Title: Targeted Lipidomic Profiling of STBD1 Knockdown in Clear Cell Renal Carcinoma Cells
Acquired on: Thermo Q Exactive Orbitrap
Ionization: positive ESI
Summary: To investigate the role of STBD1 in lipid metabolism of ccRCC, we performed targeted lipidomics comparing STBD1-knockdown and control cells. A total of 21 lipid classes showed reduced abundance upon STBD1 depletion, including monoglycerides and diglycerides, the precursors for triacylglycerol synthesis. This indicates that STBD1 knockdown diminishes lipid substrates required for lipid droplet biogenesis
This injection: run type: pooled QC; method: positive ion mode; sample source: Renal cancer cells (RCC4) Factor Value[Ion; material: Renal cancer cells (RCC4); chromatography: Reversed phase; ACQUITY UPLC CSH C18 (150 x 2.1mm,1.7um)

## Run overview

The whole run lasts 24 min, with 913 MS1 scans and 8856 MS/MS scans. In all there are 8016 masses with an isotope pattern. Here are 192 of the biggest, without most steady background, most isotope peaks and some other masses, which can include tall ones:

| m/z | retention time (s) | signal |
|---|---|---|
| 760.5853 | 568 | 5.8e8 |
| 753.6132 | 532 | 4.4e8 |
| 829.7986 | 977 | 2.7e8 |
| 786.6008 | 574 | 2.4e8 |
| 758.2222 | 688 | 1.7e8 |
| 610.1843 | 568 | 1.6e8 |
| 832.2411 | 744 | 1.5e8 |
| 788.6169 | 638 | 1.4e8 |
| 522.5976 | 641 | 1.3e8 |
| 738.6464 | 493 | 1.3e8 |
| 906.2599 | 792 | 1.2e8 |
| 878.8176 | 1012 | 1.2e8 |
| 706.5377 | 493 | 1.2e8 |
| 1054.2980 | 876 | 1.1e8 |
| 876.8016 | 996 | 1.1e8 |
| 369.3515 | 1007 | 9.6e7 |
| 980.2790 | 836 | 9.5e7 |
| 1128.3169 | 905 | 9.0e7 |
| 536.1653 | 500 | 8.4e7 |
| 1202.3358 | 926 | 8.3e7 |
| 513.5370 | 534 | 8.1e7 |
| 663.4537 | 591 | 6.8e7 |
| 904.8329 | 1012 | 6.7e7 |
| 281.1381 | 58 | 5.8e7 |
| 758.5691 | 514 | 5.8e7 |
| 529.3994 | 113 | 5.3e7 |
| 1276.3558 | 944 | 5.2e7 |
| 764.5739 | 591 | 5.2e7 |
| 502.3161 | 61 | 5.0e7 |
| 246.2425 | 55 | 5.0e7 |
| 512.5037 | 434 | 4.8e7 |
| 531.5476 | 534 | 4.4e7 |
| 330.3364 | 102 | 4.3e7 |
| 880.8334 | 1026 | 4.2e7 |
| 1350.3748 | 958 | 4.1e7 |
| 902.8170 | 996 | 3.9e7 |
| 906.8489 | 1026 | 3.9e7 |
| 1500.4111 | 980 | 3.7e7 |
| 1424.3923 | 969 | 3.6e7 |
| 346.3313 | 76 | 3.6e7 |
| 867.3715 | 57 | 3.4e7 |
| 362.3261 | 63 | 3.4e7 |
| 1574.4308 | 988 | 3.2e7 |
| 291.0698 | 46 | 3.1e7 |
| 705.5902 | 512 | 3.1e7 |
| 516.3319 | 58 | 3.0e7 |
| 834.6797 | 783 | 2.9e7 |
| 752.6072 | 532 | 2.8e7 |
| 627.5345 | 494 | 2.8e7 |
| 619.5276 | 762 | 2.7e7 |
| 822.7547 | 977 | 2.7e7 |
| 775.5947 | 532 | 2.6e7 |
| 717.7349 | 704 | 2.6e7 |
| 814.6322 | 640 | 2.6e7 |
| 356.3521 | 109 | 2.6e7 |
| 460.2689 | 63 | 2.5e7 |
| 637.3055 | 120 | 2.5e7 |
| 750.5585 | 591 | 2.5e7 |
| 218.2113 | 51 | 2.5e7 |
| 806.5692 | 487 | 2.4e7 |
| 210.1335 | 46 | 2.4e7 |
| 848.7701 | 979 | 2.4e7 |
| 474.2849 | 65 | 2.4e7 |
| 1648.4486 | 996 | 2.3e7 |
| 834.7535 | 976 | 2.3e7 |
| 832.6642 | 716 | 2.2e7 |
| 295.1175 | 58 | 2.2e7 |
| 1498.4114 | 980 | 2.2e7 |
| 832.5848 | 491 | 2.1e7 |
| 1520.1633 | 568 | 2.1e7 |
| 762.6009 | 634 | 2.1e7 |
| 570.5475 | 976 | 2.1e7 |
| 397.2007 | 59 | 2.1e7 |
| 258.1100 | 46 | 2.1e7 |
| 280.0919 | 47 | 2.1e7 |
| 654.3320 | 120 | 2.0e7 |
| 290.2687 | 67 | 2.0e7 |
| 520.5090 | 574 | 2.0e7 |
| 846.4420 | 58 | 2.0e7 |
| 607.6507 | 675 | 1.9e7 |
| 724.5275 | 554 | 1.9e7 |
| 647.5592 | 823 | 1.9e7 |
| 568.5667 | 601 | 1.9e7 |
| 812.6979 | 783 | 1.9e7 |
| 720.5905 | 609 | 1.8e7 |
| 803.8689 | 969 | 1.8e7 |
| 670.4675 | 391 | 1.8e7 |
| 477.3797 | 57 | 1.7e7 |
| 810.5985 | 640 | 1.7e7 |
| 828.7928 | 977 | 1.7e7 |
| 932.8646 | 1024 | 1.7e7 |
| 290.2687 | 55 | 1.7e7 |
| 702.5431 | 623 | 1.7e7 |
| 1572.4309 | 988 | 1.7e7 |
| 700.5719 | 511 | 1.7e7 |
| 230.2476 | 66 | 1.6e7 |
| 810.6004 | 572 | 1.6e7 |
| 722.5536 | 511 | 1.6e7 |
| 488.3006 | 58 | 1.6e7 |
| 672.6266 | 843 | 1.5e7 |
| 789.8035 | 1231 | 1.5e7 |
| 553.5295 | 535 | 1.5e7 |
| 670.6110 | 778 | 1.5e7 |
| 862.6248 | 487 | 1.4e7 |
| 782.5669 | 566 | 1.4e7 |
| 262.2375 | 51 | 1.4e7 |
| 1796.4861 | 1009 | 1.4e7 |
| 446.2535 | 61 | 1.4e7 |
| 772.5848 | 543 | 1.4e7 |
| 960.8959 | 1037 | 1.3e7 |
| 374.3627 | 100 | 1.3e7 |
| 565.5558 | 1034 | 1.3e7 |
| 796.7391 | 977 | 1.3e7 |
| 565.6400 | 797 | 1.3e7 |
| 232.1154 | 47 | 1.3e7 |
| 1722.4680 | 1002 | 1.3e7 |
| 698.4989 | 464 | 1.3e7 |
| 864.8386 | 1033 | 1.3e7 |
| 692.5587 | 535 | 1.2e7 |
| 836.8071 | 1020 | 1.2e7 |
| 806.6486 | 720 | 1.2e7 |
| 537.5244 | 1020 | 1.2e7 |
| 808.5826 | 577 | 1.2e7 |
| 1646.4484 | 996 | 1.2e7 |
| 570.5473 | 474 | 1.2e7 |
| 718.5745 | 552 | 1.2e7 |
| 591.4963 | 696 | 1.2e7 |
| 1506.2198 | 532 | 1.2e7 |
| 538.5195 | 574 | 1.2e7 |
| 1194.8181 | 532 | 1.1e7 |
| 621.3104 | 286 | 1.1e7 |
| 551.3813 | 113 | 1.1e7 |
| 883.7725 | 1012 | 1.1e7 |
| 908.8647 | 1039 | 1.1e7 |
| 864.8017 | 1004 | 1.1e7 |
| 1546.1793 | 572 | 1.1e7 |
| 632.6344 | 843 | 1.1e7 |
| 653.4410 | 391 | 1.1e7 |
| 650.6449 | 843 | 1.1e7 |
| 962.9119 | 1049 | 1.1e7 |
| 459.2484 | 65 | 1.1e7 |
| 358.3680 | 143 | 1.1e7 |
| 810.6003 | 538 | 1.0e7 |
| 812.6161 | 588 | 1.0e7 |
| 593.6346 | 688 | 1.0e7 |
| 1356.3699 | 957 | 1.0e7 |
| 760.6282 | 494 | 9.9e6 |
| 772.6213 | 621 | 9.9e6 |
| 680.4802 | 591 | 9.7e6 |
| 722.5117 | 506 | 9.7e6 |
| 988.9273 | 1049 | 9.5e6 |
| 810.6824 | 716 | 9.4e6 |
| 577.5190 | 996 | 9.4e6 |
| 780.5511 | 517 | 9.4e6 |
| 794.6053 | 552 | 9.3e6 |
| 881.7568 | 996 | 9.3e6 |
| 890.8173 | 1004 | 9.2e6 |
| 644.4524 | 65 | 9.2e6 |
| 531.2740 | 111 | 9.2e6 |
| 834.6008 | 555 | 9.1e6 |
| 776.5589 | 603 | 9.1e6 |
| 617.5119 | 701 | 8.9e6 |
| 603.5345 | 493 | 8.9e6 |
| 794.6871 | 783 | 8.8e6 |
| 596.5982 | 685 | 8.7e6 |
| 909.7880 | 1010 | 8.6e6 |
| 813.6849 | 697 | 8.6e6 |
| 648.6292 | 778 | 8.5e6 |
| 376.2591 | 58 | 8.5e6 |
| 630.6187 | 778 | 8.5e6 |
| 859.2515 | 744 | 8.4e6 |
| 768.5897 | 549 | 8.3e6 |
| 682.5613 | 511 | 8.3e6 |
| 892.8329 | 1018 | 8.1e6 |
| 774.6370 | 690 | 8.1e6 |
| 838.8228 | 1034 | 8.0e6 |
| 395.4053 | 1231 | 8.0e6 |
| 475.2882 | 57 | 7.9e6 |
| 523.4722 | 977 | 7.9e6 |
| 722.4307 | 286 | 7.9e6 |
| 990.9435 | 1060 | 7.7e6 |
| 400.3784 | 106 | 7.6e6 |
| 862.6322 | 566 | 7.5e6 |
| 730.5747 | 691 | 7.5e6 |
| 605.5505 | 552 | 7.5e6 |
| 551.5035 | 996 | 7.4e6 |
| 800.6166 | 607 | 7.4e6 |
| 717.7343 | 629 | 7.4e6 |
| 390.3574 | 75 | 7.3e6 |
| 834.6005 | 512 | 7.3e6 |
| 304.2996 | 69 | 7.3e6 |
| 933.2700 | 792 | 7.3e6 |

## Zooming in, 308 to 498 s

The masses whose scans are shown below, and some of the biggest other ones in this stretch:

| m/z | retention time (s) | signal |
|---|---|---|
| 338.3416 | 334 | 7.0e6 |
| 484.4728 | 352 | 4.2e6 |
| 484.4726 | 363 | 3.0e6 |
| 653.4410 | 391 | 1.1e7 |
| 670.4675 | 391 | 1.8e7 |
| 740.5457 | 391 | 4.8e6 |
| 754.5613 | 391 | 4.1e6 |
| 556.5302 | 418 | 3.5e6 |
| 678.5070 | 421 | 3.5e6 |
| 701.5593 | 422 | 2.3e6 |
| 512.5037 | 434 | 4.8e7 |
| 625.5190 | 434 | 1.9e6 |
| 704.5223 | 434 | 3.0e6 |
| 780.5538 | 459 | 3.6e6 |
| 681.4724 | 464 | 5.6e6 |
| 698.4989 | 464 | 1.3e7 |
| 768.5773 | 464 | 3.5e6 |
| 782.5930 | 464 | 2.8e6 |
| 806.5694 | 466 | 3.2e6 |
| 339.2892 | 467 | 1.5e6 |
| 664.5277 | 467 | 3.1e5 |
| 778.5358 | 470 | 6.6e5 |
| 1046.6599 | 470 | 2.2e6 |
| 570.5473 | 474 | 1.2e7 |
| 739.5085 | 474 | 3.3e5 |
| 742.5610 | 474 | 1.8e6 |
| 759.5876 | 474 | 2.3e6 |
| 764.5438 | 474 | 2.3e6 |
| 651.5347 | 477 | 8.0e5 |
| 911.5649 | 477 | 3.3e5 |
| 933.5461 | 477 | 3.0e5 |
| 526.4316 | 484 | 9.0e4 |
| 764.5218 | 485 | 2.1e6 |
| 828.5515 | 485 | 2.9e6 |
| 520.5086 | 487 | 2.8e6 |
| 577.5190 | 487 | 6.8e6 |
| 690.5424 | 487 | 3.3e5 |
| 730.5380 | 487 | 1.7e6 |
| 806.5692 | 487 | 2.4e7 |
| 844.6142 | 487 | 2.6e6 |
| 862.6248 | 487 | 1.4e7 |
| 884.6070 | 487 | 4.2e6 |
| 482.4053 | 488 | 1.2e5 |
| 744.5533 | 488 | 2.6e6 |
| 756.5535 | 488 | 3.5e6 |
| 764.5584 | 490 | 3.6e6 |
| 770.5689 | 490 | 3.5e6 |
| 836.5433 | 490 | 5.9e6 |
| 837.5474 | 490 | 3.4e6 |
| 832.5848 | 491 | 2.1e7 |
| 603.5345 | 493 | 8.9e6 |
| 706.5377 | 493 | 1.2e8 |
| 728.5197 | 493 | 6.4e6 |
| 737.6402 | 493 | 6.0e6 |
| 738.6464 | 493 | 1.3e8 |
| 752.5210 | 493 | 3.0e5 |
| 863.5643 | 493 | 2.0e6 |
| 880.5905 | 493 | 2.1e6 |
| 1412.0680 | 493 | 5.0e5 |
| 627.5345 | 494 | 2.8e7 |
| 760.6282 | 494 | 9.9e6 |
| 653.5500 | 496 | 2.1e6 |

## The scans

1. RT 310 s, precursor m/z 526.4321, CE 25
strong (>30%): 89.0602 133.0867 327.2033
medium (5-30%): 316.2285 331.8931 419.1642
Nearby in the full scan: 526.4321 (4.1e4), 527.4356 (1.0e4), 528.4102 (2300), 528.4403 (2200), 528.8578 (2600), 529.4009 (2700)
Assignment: C27H60NO8+; most likely C27H56O8 as [M+NH4]+. No structure assigned. Confidence 0.96. Likely class: Organooxygen compounds.
Peak formulas, by exact mass:
  327.2033: C14H31O8+

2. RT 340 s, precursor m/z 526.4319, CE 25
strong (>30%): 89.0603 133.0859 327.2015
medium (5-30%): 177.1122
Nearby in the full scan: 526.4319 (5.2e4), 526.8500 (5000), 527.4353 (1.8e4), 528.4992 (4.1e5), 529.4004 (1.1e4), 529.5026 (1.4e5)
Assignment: C27H60NO8+; most likely C27H56O8 as [M+NH4]+. No structure assigned. Confidence 0.99. Likely class: Organooxygen compounds.
Possible structures for C27H56O8 [M+NH4]+ (probability):
  19% CCCCCCCCCCCCCOCCOCCOCCOCCOCCOCCOCCO
  10% CCCCCCCCCCCC(C)OCCOCCOCCOCCOCCOCCOCCO (in silico)
  71% other

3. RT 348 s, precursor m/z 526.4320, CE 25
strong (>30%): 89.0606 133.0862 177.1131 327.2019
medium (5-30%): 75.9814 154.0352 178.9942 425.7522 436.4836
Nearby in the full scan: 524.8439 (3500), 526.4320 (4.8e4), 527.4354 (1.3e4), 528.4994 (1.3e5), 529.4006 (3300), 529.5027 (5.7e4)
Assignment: Ion formula C27H60NO8+; adduct and structure open. Confidence 0.99. Likely class: Organooxygen compounds.
Peak formulas, by exact mass:
  154.0352: C3H8NO6+
  327.2019: C14H31O8+

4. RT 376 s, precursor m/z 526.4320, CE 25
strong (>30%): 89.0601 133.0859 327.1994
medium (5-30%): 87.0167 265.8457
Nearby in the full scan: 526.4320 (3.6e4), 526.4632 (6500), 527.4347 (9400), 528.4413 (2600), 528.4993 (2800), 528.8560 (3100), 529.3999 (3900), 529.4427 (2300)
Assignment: Best ion formula, uncertain: C27H60NO8+. Confidence 0.53.
Possible structures for C27H56O8 [M+NH4]+ (probability):
  12% CCCCCCCCCCCCCOCCOCCOCCOCCOCCOCCOCCO
  88% other

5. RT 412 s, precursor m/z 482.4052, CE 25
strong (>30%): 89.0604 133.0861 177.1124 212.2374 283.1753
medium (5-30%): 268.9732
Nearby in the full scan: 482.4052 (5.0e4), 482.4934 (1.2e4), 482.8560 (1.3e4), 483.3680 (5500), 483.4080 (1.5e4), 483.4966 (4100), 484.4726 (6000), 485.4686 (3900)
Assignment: Ion formula C25H56NO7+; adduct and structure open. Confidence 0.98. Likely class: Organooxygen compounds.
Peak formulas, by exact mass:
  212.2374: C14H30N+

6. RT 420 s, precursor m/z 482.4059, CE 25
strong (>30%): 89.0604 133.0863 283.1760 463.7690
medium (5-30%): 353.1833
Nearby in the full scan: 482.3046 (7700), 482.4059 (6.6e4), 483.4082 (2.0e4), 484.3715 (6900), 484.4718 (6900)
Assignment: C25H56NO7+; most likely C25H52O7 as [M+NH4]+. No structure assigned. Confidence 0.91. Likely class: Organooxygen compounds. This scan alone may not settle the call.
Peak formulas, by exact mass:
  283.1760: C12H27O7+
Possible structures for C25H52O7 [M+NH4]+ (probability):
  23% CCCCCCCCCCCCCOCCOCCOCCOCCOCCOCCO
  5% CCCCCCCCCCCC(C)OCCOCCOCCOCCOCCOCCO (in silico)
  72% other

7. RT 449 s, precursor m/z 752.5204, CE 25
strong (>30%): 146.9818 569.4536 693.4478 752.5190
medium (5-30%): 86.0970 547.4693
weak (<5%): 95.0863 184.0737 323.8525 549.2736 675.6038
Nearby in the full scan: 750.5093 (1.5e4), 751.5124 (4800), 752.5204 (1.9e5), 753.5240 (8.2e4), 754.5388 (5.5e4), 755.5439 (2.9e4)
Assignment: C40H76NNaO8P+; most likely C40H76NO8P as [M+Na]+. No structure assigned. Confidence 0.96. Likely class: Glycerophospholipids.
Peak formulas, by exact mass:
  86.0970: C5H12N+
  146.9818: C2H5NaO4P+
  693.4478: C37H67NaO8P+
  752.5190: precursor

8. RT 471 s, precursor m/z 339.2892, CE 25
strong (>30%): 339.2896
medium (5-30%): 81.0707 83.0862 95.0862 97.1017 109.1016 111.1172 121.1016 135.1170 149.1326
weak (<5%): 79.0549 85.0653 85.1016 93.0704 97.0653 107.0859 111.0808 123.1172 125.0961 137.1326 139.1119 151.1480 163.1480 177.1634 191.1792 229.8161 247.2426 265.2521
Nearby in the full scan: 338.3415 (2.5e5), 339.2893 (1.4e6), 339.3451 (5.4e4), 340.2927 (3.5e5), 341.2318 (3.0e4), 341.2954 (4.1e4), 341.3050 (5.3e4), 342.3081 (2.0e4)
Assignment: Ion formula C21H39O3+; adduct and structure open. Confidence 1.00. Likely class: Glycerolipids. May be an in-source fragment.
Peak formulas, by exact mass:
  79.0549: C6H7+
  81.0707: C6H9+
  83.0862: C6H11+
  85.0653: C5H9O+
  85.1016: C6H13+
  93.0704: C7H9+
  95.0862: C7H11+
  97.0653: C6H9O+
  97.1017: C7H13+
  107.0859: C8H11+
  109.1016: C8H13+
  111.0808: C7H11O+
  111.1172: C8H15+
  121.1016: C9H13+
  123.1172: C9H15+
  125.0961: C8H13O+
  135.1170: C10H15+
  137.1326: C10H17+
  139.1119: C9H15O+
  149.1326: C11H17+
  151.1480: C11H19+
  163.1480: C12H19+
  247.2426: C18H31+
  339.2896: precursor

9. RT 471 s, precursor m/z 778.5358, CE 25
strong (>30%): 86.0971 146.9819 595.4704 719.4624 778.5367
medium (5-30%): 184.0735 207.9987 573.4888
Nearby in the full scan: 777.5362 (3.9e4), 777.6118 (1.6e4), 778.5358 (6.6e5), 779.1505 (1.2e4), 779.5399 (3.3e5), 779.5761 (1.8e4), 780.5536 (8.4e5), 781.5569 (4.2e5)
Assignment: C42H78NNaO8P+; most likely C42H78NO8P as [M+Na]+. No structure assigned. Confidence 0.96. Likely class: Glycerophospholipids.
Peak formulas, by exact mass:
  86.0971: C5H12N+
  146.9819: C2H5NaO4P+
  207.9987: C3H8NNaO6P+
  778.5367: precursor

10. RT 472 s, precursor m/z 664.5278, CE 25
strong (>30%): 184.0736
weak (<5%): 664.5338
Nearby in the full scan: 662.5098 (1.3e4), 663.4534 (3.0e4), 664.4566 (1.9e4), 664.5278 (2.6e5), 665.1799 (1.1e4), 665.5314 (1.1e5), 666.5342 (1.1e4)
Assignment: Level 3: PC O-28:0 | C36H74NO7P | [M+H]+. Only the total of carbons and double bonds is known.
Peak formulas, by exact mass:
  184.0736: C5H15NO4P+
  664.5338: precursor

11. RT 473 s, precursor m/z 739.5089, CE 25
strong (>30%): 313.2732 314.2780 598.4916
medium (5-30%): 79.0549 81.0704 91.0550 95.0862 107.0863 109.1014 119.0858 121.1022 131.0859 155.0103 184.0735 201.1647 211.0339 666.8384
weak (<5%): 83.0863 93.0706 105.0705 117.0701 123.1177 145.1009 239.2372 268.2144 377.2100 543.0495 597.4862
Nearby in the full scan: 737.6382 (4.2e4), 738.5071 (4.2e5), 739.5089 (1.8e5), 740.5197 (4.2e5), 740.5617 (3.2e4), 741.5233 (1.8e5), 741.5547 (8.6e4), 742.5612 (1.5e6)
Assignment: Ion formula C41H73NO8P+; adduct and structure open. Confidence 0.93. Likely class: Glycerophospholipids. The selected precursor is its M+1 isotope peak.

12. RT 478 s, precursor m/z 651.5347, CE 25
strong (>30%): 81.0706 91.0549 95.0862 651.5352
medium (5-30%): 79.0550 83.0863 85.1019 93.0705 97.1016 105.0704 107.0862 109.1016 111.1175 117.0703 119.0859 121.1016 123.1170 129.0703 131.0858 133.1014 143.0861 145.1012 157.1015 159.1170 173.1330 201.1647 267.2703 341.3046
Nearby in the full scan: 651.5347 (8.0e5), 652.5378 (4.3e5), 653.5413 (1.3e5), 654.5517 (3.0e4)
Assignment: Best ion formula, uncertain: C43H71O4+.
Peak formulas, by exact mass:
  79.0550: C6H7+
  81.0706: C6H9+
  83.0863: C6H11+
  85.1019: C6H13+
  91.0549: C7H7+
  93.0705: C7H9+
  95.0862: C7H11+
  97.1016: C7H13+
  105.0704: C8H9+
  107.0862: C8H11+
  109.1016: C8H13+
  111.1175: C8H15+
  117.0703: C9H9+
  119.0859: C9H11+
  121.1016: C9H13+
  123.1170: C9H15+
  129.0703: C10H9+
  131.0858: C10H11+
  133.1014: C10H13+
  143.0861: C11H11+
  145.1012: C11H13+
  157.1015: C12H13+
  159.1170: C12H15+
  173.1330: C13H17+
  201.1647: C15H21+
  267.2703: C18H35O+
  651.5352: precursor

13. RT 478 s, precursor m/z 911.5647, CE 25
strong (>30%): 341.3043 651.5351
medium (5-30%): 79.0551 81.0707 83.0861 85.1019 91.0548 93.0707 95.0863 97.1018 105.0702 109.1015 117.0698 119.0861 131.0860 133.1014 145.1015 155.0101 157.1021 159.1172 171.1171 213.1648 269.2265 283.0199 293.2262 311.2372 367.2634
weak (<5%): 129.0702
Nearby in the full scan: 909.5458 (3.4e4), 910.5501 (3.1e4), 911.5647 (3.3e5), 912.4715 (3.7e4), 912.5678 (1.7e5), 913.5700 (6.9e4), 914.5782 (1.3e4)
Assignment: Probably PI 40:6, C49H83O13P, as [M+H]+. Confidence 0.77.
Peak formulas, by exact mass:
  79.0551: C6H7+
  81.0707: C6H9+
  83.0861: C6H11+
  85.1019: C6H13+
  91.0548: C7H7+
  93.0707: C7H9+
  95.0863: C7H11+
  97.1018: C7H13+
  105.0702: C8H9+
  109.1015: C8H13+
  117.0698: C9H9+
  119.0861: C9H11+
  129.0702: C10H9+
  131.0860: C10H11+
  133.1014: C10H13+
  145.1015: C11H13+
  155.0101: C3H8O5P+
  157.1021: C12H13+
  159.1172: C12H15+
  171.1171: C13H15+
  213.1648: C16H21+
  293.2262: C15H34O3P+
  367.2634: C18H40O5P+
  651.5351: C36H76O7P+

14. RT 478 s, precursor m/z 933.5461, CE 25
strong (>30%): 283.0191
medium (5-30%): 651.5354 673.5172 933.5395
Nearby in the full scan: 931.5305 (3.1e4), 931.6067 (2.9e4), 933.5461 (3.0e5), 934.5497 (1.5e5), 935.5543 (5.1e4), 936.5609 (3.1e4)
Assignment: Comes out with scan 13, and together they fit one molecule, C49H83O13P, as [M+H]+ there and [M+Na]+ here. So this ion is probably C49H83NaO13P+.

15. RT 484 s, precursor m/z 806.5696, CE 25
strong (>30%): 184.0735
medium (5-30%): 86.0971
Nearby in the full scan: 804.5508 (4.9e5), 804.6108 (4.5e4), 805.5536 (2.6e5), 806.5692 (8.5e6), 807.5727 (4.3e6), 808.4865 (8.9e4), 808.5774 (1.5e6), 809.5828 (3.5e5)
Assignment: Lipid PC 38:6 (C46H80NO8P, [M+H]+); chains and positions are not fixed. Confidence 0.97.
Peak formulas, by exact mass:
  86.0971: C5H12N+
  184.0735: C5H15NO4P+

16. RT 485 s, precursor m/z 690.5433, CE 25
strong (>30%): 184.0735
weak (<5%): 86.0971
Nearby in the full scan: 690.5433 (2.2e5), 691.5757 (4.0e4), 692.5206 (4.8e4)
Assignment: Ion formula C38H77NO7P+; adduct and structure open. Confidence 0.99. Likely class: Glycerophospholipids.
Peak formulas, by exact mass:
  184.0735: C5H15NO4P+

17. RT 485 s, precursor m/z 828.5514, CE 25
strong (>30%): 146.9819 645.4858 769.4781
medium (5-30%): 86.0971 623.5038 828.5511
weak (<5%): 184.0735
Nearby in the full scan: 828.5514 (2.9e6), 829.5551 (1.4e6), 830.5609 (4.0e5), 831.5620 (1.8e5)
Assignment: Elutes with scan 15, and the two masses fit one molecule, C46H80NO8P, as [M+H]+ there and [M+Na]+ here. So this ion is probably C46H80NNaO8P+.
Peak formulas, by exact mass:
  86.0971: C5H12N+
  146.9819: C2H5NaO4P+
  645.4858: C34H71NaO7P+
  828.5511: precursor

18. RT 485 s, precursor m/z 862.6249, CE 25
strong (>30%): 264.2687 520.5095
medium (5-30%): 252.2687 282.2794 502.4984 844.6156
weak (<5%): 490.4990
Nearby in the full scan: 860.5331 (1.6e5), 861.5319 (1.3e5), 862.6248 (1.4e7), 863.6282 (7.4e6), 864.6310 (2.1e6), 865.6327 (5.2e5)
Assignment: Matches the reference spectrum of Hex2Cer 18:1;O2/16:0: C46H87NO13, ion [M+H]+. Class: dihexosylceramide.
Peak formulas, by exact mass:
  490.4990: C33H64NO+
  520.5095: C34H66NO2+
  844.6156: C46H86NO12+

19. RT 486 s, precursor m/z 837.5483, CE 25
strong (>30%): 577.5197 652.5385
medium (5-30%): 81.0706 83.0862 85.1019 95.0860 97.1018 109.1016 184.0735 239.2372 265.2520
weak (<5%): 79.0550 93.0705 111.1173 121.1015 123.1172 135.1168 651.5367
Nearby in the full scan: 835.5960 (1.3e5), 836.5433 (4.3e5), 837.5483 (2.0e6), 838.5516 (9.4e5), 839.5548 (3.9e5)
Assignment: C43H82O13P+; most likely C43H81O13P as [M+H]+. No structure assigned. Confidence 0.95. Likely class: Glycerophospholipids.
Peak formulas, by exact mass:
  81.0706: C6H9+
  83.0862: C6H11+
  85.1019: C6H13+
  95.0860: C7H11+
  97.1018: C7H13+
  109.1016: C8H13+
  121.1015: C9H13+
  123.1172: C9H15+
  239.2372: C16H31O+
  577.5197: C37H69O4+

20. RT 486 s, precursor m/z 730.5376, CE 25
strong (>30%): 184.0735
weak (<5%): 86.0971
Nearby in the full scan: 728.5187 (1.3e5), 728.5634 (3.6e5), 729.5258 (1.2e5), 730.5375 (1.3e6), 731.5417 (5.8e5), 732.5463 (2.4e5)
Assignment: This mass peaks at the same time as that of scan 7, and the two masses fit one molecule, C40H76NO8P, as [M+Na]+ there and [M+H]+ here. The ion is then C40H77NO8P+.
Peak formulas, by exact mass:
  86.0971: C5H12N+
  184.0735: C5H15NO4P+

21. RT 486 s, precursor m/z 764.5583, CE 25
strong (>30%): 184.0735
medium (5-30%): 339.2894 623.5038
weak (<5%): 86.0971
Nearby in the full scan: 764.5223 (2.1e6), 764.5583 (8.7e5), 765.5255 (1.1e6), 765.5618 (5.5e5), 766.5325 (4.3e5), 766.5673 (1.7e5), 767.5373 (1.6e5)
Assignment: C44H79NO7P+; most likely C44H78NO7P as [M+H]+. No structure assigned. Confidence 0.94. Likely class: Glycerophospholipids.
Peak formulas, by exact mass:
  86.0971: C5H12N+
  184.0735: C5H15NO4P+
  623.5038: C34H72O7P+

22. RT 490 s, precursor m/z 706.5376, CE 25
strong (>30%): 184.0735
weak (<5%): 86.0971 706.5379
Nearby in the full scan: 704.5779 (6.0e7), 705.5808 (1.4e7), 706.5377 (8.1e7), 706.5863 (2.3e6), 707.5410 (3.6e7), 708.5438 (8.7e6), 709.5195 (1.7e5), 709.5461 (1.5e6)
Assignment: Lipid PC 30:0 (C38H76NO8P, [M+H]+); chains and positions are not fixed. Confidence 0.93.
Peak formulas, by exact mass:
  184.0735: C5H15NO4P+
  706.5379: precursor

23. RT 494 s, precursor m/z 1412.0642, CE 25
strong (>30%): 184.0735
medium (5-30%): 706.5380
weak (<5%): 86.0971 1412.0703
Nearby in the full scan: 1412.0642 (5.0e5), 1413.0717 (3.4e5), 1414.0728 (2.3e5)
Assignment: Elutes with scan 22, and together they fit one molecule, C38H76NO8P, as [M+H]+ there and [2M+H]+ here. That would make the ion C76H153N2O16P2+.
Peak formulas, by exact mass:
  86.0971: C5H12N+
  184.0735: C5H15NO4P+
  1412.0703: precursor

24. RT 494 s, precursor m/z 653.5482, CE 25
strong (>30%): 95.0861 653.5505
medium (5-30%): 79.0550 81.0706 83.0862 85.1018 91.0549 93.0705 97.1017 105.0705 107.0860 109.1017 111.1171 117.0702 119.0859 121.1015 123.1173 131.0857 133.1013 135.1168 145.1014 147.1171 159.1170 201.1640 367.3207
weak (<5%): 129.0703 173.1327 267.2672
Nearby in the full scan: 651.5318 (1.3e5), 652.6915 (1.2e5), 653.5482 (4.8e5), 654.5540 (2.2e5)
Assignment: Best ion formula, uncertain: C43H73O4+. Confidence 0.88. Likely class: Glycerolipids.
Peak formulas, by exact mass:
  79.0550: C6H7+
  81.0706: C6H9+
  83.0862: C6H11+
  85.1018: C6H13+
  91.0549: C7H7+
  93.0705: C7H9+
  95.0861: C7H11+
  97.1017: C7H13+
  105.0705: C8H9+
  107.0860: C8H11+
  109.1017: C8H13+
  111.1171: C8H15+
  117.0702: C9H9+
  119.0859: C9H11+
  121.1015: C9H13+
  123.1173: C9H15+
  129.0703: C10H9+
  131.0857: C10H11+
  133.1013: C10H13+
  135.1168: C10H15+
  145.1014: C11H13+
  147.1171: C11H15+
  159.1170: C12H15+
  173.1327: C13H17+
  201.1640: C15H21+
  653.5505: precursor

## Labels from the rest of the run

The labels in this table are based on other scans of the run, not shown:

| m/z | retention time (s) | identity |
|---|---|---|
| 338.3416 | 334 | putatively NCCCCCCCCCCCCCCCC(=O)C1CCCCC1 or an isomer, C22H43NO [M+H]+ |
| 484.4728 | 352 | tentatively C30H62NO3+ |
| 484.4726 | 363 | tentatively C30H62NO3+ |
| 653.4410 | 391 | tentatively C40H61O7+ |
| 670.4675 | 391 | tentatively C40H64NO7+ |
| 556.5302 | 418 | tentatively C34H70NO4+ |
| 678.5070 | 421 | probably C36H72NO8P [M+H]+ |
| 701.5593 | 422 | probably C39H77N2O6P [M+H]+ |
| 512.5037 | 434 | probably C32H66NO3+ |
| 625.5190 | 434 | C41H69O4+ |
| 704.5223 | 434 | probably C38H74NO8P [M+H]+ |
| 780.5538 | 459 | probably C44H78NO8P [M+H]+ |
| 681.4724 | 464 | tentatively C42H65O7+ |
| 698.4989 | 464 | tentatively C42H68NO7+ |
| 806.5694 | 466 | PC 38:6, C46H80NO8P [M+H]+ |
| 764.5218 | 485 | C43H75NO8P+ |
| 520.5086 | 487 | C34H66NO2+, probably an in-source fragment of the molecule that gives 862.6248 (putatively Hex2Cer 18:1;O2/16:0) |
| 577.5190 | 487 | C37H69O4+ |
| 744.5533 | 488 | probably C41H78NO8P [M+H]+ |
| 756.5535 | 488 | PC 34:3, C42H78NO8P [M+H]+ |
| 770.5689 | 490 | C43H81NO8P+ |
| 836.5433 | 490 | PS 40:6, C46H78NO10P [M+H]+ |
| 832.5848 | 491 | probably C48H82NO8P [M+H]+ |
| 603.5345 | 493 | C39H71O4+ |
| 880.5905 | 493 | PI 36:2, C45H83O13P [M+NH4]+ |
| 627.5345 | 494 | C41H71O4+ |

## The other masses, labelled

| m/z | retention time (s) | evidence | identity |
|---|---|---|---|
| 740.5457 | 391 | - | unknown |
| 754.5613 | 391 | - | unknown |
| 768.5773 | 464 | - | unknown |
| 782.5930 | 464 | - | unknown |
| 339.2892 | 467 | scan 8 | C21H39O3+ |
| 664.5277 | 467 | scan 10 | PC O-28:0, C36H74NO7P [M+H]+ |
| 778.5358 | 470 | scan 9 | probably C42H78NO8P [M+Na]+ |
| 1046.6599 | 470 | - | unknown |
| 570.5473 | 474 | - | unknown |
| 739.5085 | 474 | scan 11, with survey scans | probably an isotope peak of 738.5067 |
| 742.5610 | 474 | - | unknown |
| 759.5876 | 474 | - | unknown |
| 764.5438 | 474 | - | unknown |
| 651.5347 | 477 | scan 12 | tentatively C43H71O4+ |
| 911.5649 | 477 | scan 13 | likely PI 40:6, C49H83O13P [M+H]+ |
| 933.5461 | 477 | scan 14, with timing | probably [M+Na]+ of the molecule that gives 911.5649 (likely PI 40:6) |
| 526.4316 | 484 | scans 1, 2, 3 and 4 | probably C27H56O8 [M+NH4]+ |
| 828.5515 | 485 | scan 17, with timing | probably [M+Na]+ of the molecule that gives 806.5692 (PC 38:6) |
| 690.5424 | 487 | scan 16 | C38H77NO7P+ |
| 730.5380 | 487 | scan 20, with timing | probably [M+H]+ of the molecule that gives 752.5210 (C40H76NO8P) |
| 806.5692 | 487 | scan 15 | PC 38:6, C46H80NO8P [M+H]+ |
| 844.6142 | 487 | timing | probably [M+H-H2O]+ of the molecule that gives 862.6248 (putatively Hex2Cer 18:1;O2/16:0) |
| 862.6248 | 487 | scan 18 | putatively Hex2Cer 18:1;O2/16:0, C46H87NO13 [M+H]+ |
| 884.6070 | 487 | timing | probably [M+Na]+ of the molecule that gives 862.6248 (putatively Hex2Cer 18:1;O2/16:0) |
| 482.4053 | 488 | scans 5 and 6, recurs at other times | probably C25H52O7 [M+NH4]+ (perhaps background, or a peak's tail) |
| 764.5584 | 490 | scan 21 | probably C44H78NO7P [M+H]+ |
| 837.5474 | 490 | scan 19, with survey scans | probably an isotope peak of 836.5433, and not the ion that its scan alone suggests |
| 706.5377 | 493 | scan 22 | PC 30:0, C38H76NO8P [M+H]+ |
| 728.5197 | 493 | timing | probably [M+Na]+ of the molecule that gives 706.5377 (PC 30:0) |
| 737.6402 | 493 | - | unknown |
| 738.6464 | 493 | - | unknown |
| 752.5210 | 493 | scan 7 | probably C40H76NO8P [M+Na]+ |
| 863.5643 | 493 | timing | probably [M+H]+ of the molecule that gives 880.5905 (PI 36:2) |
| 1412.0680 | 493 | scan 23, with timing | probably [2M+H]+ of the molecule that gives 706.5377 (PC 30:0) |
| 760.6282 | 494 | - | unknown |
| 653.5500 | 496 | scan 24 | tentatively C43H73O4+ |

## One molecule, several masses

- At 477 s, 2 masses probably come from one molecule, likely PI 40:6 (C49H83O13P): 911.5649 [M+H]+ and 933.5461 [M+Na]+.
- At 487 s, 2 masses probably come from one molecule, PC 38:6 (C46H80NO8P): 806.5692 [M+H]+ and 828.5515 [M+Na]+.
- At 487 s, 4 masses probably come from one molecule, putatively Hex2Cer 18:1;O2/16:0 (C46H87NO13): 862.6248 [M+H]+, 884.6070 [M+Na]+, 844.6142 [M+H-H2O]+ and 520.5086 fragment.
- At 493 s, 3 masses probably come from one molecule, PC 30:0 (C38H76NO8P): 706.5377 [M+H]+, 728.5197 [M+Na]+ and 1412.0680 [2M+H]+.
- At 493 s, 2 masses probably come from one molecule, PI 36:2 (C45H83O13P): 880.5905 [M+NH4]+ and 863.5643 [M+H]+.
- At 493 s, 2 masses probably come from one molecule, C40H76NO8P: 752.5210 [M+Na]+ and 730.5380 [M+H]+.